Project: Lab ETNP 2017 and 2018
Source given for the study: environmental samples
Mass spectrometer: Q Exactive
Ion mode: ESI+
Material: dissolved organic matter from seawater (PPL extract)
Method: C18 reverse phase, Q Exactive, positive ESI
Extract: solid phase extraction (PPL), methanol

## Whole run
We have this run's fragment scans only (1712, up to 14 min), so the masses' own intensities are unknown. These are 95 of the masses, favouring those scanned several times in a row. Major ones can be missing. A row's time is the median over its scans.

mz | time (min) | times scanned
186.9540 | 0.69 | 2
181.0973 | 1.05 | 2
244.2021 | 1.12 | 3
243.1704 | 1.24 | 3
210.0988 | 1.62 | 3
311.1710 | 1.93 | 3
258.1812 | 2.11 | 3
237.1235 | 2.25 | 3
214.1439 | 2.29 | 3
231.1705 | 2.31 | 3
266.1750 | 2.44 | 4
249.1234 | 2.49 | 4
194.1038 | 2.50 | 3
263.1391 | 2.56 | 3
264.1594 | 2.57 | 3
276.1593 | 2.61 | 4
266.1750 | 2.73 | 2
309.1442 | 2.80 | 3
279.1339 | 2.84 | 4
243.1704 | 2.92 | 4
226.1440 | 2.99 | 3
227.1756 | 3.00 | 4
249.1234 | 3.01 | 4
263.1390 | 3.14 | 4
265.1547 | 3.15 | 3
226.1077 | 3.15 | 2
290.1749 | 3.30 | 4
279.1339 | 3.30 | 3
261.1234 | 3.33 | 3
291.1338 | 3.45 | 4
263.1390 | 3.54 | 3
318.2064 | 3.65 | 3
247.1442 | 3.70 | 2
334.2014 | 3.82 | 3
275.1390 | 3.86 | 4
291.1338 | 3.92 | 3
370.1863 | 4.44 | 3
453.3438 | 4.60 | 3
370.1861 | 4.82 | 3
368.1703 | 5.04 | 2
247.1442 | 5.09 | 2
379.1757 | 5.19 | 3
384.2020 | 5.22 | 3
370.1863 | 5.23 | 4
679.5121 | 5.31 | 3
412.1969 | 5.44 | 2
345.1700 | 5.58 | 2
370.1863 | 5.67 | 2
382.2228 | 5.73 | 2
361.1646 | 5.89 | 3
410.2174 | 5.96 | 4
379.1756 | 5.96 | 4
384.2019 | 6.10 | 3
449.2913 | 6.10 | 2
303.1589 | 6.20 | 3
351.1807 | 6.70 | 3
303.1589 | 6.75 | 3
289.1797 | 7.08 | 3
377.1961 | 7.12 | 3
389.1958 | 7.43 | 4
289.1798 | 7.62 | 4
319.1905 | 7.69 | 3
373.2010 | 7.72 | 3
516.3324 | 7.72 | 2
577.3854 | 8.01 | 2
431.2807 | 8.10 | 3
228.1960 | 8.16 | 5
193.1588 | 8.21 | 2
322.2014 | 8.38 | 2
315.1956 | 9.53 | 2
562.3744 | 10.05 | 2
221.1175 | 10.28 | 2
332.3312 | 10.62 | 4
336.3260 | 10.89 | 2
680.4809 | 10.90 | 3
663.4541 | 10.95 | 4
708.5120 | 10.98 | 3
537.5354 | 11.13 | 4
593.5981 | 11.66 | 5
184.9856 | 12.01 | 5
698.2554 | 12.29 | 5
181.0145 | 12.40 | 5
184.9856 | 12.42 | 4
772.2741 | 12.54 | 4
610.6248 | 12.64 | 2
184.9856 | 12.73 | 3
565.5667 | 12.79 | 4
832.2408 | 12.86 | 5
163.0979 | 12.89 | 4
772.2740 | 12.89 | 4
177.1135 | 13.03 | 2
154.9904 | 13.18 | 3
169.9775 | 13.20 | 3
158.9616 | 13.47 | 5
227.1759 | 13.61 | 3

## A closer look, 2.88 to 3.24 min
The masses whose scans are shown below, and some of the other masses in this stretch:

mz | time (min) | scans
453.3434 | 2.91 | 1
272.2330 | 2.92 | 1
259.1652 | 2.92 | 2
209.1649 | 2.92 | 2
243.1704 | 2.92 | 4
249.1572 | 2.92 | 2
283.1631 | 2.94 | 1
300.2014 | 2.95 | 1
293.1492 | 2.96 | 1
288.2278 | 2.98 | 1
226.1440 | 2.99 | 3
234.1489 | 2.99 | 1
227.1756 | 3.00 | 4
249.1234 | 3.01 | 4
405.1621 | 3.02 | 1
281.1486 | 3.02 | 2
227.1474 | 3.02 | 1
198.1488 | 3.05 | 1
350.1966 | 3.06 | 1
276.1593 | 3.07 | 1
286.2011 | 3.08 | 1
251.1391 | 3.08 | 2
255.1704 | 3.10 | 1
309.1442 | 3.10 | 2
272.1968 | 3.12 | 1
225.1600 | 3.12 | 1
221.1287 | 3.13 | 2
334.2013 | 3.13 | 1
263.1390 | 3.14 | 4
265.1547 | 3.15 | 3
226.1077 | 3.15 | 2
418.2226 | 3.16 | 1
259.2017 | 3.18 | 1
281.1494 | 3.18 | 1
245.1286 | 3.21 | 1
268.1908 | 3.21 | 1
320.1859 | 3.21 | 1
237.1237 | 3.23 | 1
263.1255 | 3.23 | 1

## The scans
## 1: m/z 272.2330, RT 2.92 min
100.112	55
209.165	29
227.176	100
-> Precursor loses C2H7N to 227.176. Candidate ion formulas, none certain: C14H30N3O2+, score 0.75. If right, neutral C14H29N3O2, [M+H]+. Assuming C14H30N3O2+: fragment formulas: 227.176 C12H23N2O2+, 209.165 C12H21N2O+, 100.112 C6H14N+. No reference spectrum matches.

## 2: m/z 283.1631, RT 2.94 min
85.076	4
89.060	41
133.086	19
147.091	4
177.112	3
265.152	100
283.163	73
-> C12H24N2NaO4+; most likely C12H24N2O4 as [M+Na]+. No structure assigned.
Fragment ions: 89.060 = C4H9O2+; 133.086 = C6H13O3+; 265.152 = C12H22N2NaO3+; 283.163 = precursor

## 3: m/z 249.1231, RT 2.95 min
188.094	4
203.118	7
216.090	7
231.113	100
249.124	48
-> C13H17N2O3+; most likely C13H16N2O3 as [M+H]+. No structure assigned.
Chance of each structure for C13H16N2O3 [M+H]+: CC1=C(N2CC2)C(=O)C(CCO)=C(N2CC2)C1=O 0.07; Cc1c(CO)c2c(n1C)C(=O)C=C(N(C)C)C2=O 0.07; not listed 0.86
Fragment ions: 203.118 = C12H15N2O+; 231.113 = C13H15N2O2+; 249.124 = precursor

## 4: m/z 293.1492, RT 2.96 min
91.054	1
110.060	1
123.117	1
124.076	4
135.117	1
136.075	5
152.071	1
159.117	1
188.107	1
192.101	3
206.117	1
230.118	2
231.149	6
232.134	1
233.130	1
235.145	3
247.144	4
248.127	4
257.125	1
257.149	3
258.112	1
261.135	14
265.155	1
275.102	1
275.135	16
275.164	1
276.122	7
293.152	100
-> Precursor loses NH3 to 276.122, CH3NO to 248.127, CH2O2 to 247.144. Low-mass fragments fit 159.117 C12H15+, 152.071 C8H10NO2+, 136.075 C8H10NO+, 135.117 C10H15+, 124.076 C7H10NO+, 123.117 C9H15+, 110.060 C6H8NO+, 91.054 C7H7+. Often a marker: 136.075 (tyrosine immonium); isomers are possible. No formula scored well. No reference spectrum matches.

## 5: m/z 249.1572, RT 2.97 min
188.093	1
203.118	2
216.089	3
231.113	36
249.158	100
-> Best ion formula, uncertain: C12H22N2NaO2+. Another ion of the same compound would help confirm this.

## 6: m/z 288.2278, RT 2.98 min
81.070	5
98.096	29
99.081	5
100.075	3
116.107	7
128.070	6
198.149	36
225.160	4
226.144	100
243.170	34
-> Precursor loses C2H7N to 243.170. Low-mass fragments fit 128.070 C6H10NO2+, 116.107 C6H14NO+, 99.081 C6H11O+, 98.096 C6H12N+. Candidate ion formulas, none certain: C14H30N3O3+, score 0.43. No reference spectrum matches.

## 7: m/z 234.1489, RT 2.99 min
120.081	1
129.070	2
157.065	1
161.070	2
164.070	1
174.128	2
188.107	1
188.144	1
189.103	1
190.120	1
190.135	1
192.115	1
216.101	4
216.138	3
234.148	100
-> The ion is C14H20NO2+.
Fragment ions: 120.081 = C8H10N+; 129.070 = C10H9+; 157.065 = C11H9O+; 164.070 = C9H10NO2+; 174.128 = C12H16N+; 188.107 = C12H14NO+; 188.144 = C13H18N+; 190.135 = C13H18O+•; 192.115 = C12H16O2+•; 216.138 = C14H18NO+; 234.148 = precursor

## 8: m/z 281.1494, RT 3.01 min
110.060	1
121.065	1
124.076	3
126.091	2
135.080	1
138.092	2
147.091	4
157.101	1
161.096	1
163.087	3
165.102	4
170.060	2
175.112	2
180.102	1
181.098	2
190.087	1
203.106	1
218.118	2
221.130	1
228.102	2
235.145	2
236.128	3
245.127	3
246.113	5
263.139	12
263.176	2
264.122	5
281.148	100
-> Precursor loses NH3 to 264.122, H2O to 263.139, H2O + NH3 to 246.113, 2 H2O to 245.127. Low-mass fragments fit 165.102 C9H13N2O+, 157.101 C12H13+, 147.091 C9H11N2+, 138.092 C8H12NO+, 135.080 C9H11O+, 126.091 C7H12NO+, 124.076 C7H10NO+, 121.065 C8H9O+, 110.060 C6H8NO+. No formula scored well. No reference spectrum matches.

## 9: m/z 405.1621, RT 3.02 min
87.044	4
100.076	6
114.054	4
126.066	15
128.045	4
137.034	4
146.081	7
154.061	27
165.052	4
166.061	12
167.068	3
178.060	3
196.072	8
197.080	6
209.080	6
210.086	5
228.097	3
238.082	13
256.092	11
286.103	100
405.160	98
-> Candidate ion formulas, none certain: C15H25N4O9+, score 0.52. If right, neutral C15H24N4O9, [M+H]+. Assuming C15H25N4O9+: assigned product ions: 286.103 C11H16N3O6+, 256.092 C10H14N3O5+, 238.082 C10H12N3O4+, 209.080 C11H13O4+, 197.080 C10H13O4+, 196.072 C8H10N3O3+, 166.061 C7H8N3O2+, 154.061 C6H8N3O2+, 146.081 C6H12NO3+, 137.034 C6H5N2O2+, 128.045 C4H6N3O2+, 126.066 C5H8N3O+, 100.076 C5H10NO+, 87.044 C4H7O2+. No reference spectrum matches.

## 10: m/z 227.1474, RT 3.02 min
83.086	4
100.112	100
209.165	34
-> Best ion formula, uncertain: C12H20NO3+. The selected precursor is its M+1 isotope peak.

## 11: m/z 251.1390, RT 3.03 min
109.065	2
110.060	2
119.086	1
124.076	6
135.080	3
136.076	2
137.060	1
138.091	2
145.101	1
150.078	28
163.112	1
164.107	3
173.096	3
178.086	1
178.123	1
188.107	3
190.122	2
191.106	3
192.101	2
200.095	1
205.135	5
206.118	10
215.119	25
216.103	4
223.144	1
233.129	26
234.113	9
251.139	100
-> The ion is C13H19N2O3+.
Fragment ions: 109.065 = C7H9O+; 110.060 = C6H8NO+; 119.086 = C9H11+; 124.076 = C7H10NO+; 135.080 = C9H11O+; 136.076 = C8H10NO+; 137.060 = C8H9O2+; 138.091 = C8H12NO+; 145.101 = C11H13+; 163.112 = C11H15O+; 164.107 = C10H14NO+; 173.096 = C12H13O+; 178.086 = C10H12NO2+; 178.123 = C11H16NO+; 188.107 = C12H14NO+; 190.122 = C12H16NO+; 191.106 = C12H15O2+; 192.101 = C11H14NO2+; 206.118 = C12H16NO2+; 215.119 = C13H15N2O+; 216.103 = C13H14NO2+; 223.144 = C12H19N2O2+; 233.129 = C13H17N2O2+; 234.113 = C13H16NO3+; 251.139 = precursor

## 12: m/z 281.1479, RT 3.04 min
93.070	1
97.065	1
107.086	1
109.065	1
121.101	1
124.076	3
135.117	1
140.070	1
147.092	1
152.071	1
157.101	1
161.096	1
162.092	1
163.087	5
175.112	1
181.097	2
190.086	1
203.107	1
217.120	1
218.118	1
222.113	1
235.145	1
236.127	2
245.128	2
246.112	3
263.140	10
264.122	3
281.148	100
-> The ion is C12H22N2NaO4+. Another ion of the same compound would help confirm this.

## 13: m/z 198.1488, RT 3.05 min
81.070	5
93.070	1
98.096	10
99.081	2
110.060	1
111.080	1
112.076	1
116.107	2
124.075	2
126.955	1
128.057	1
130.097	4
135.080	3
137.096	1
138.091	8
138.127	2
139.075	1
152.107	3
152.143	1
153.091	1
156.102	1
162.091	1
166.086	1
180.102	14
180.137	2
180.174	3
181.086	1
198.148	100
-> The ion is C11H20NO2+.
Fragment ions: 81.070 = C6H9+; 93.070 = C7H9+; 98.096 = C6H12N+; 99.081 = C6H11O+; 110.060 = C6H8NO+; 111.080 = C7H11O+; 112.076 = C6H10NO+; 116.107 = C6H14NO+; 124.075 = C7H10NO+; 135.080 = C9H11O+; 137.096 = C9H13O+; 138.091 = C8H12NO+; 138.127 = C9H16N+; 139.075 = C8H11O2+; 152.107 = C9H14NO+; 152.143 = C10H18N+; 153.091 = C9H13O2+; 156.102 = C8H14NO2+; 198.148 = precursor

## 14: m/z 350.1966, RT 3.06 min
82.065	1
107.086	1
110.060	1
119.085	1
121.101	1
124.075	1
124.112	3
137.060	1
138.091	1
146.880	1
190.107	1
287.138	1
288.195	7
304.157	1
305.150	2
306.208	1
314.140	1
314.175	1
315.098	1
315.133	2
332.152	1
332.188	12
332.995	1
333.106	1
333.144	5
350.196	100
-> Low-mass fragments fit 138.091 C8H12NO+, 137.060 C8H9O2+, 124.112 C8H14N+, 107.086 C8H11+. No formula scored well. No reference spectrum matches.

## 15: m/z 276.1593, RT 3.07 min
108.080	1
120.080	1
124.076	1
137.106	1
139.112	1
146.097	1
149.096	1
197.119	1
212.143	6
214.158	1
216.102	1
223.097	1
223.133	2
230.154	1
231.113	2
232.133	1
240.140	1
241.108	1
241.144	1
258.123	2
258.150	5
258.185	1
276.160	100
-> C16H22NO3+; most likely C16H21NO3 as [M+H]+. No structure assigned.

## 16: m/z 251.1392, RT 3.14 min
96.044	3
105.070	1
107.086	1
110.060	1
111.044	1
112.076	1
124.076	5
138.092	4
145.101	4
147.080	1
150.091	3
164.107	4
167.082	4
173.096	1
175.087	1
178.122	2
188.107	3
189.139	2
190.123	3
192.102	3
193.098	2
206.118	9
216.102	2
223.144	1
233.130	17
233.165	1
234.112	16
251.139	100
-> C13H19N2O3+; most likely C13H18N2O3 as [M+H]+. No structure assigned.
Fragment ions: 96.044 = C5H6NO+; 105.070 = C8H9+; 107.086 = C8H11+; 110.060 = C6H8NO+; 111.044 = C6H7O2+; 112.076 = C6H10NO+; 124.076 = C7H10NO+; 138.092 = C8H12NO+; 145.101 = C11H13+; 147.080 = C10H11O+; 150.091 = C9H12NO+; 164.107 = C10H14NO+; 167.082 = C8H11N2O2+; 173.096 = C12H13O+; 175.087 = C10H11N2O+; 178.122 = C11H16NO+; 188.107 = C12H14NO+; 189.139 = C12H17N2+; 190.123 = C12H16NO+; 192.102 = C11H14NO2+; 193.098 = C10H13N2O2+; 206.118 = C12H16NO2+; 216.102 = C13H14NO2+; 223.144 = C12H19N2O2+; 234.112 = C13H16NO3+; 251.139 = precursor

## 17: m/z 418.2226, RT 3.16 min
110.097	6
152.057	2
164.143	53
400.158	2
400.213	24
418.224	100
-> The ion is C23H32NO6+.
Fragment ions: 110.097 = C7H12N+; 164.143 = C11H18N+; 400.213 = C23H30NO5+; 418.224 = precursor

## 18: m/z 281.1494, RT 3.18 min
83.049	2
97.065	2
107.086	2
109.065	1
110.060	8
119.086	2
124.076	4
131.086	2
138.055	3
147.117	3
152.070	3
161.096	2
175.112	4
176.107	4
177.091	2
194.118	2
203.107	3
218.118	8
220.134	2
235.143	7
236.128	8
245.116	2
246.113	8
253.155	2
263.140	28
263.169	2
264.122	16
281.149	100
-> Best ion formula, uncertain: C14H21N2O4+.
Fragment ions: 83.049 = C5H7O+; 97.065 = C6H9O+; 107.086 = C8H11+; 109.065 = C7H9O+; 110.060 = C6H8NO+; 119.086 = C9H11+; 124.076 = C7H10NO+; 131.086 = C10H11+; 138.055 = C7H8NO2+; 147.117 = C11H15+; 152.070 = C8H10NO2+; 161.096 = C11H13O+; 175.112 = C12H15O+; 176.107 = C11H14NO+; 177.091 = C11H13O2+; 194.118 = C11H16NO2+; 203.107 = C13H15O2+; 218.118 = C13H16NO2+; 220.134 = C13H18NO2+; 235.143 = C13H19N2O2+; 236.128 = C13H18NO3+; 246.113 = C14H16NO3+; 253.155 = C13H21N2O3+; 263.140 = C14H19N2O3+; 281.149 = precursor

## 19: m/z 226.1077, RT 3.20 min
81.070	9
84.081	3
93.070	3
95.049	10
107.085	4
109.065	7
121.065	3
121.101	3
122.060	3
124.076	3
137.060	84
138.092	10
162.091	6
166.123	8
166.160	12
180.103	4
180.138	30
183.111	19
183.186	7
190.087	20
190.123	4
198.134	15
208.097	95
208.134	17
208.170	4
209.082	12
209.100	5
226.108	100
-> C11H16NO4+; most likely C11H15NO4 as [M+H]+. No structure assigned.
Fragment ions: 81.070 = C6H9+; 95.049 = C6H7O+; 107.085 = C8H11+; 109.065 = C7H9O+; 137.060 = C8H9O2+; 138.092 = C8H12NO+; 162.091 = C10H12NO+; 180.103 = C10H14NO2+; 190.087 = C11H12NO2+; 208.097 = C11H14NO3+; 209.082 = C11H13O4+; 226.108 = precursor

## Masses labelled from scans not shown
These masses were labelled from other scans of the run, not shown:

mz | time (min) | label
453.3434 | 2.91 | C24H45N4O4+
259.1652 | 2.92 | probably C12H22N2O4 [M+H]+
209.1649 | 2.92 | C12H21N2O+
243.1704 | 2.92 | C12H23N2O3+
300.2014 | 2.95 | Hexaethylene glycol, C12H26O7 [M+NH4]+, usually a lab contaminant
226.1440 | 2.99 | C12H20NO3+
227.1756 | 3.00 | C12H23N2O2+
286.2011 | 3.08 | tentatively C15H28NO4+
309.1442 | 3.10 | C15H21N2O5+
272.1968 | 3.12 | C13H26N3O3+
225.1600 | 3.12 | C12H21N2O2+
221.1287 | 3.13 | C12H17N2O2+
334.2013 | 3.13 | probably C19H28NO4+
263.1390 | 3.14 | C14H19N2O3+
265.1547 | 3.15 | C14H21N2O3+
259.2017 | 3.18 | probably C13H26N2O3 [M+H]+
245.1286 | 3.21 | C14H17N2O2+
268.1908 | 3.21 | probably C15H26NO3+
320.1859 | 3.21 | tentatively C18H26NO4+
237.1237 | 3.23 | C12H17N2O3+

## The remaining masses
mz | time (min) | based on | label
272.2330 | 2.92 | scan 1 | unknown
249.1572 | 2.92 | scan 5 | tentatively C12H22N2NaO2+
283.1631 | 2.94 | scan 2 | probably C12H24N2O4 [M+Na]+
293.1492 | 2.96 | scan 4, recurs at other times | unknown (perhaps background, or a peak's tail)
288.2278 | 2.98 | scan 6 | unknown
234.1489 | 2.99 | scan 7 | C14H20NO2+
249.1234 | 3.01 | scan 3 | probably C13H16N2O3 [M+H]+
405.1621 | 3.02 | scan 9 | unknown
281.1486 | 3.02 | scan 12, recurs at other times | probably C12H22N2NaO4+ (perhaps background, or a peak's tail)
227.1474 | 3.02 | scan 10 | perhaps an isotope peak of C12H20NO3+
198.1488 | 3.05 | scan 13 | C11H20NO2+
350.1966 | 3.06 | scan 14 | unknown
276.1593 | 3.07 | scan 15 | probably C16H21NO3 [M+H]+
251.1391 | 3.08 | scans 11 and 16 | probably C13H18N2O3 [M+H]+
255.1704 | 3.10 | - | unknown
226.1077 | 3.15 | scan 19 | probably C11H15NO4 [M+H]+
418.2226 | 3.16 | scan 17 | C23H32NO6+
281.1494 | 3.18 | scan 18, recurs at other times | tentatively C14H21N2O4+ (perhaps background, or a peak's tail)
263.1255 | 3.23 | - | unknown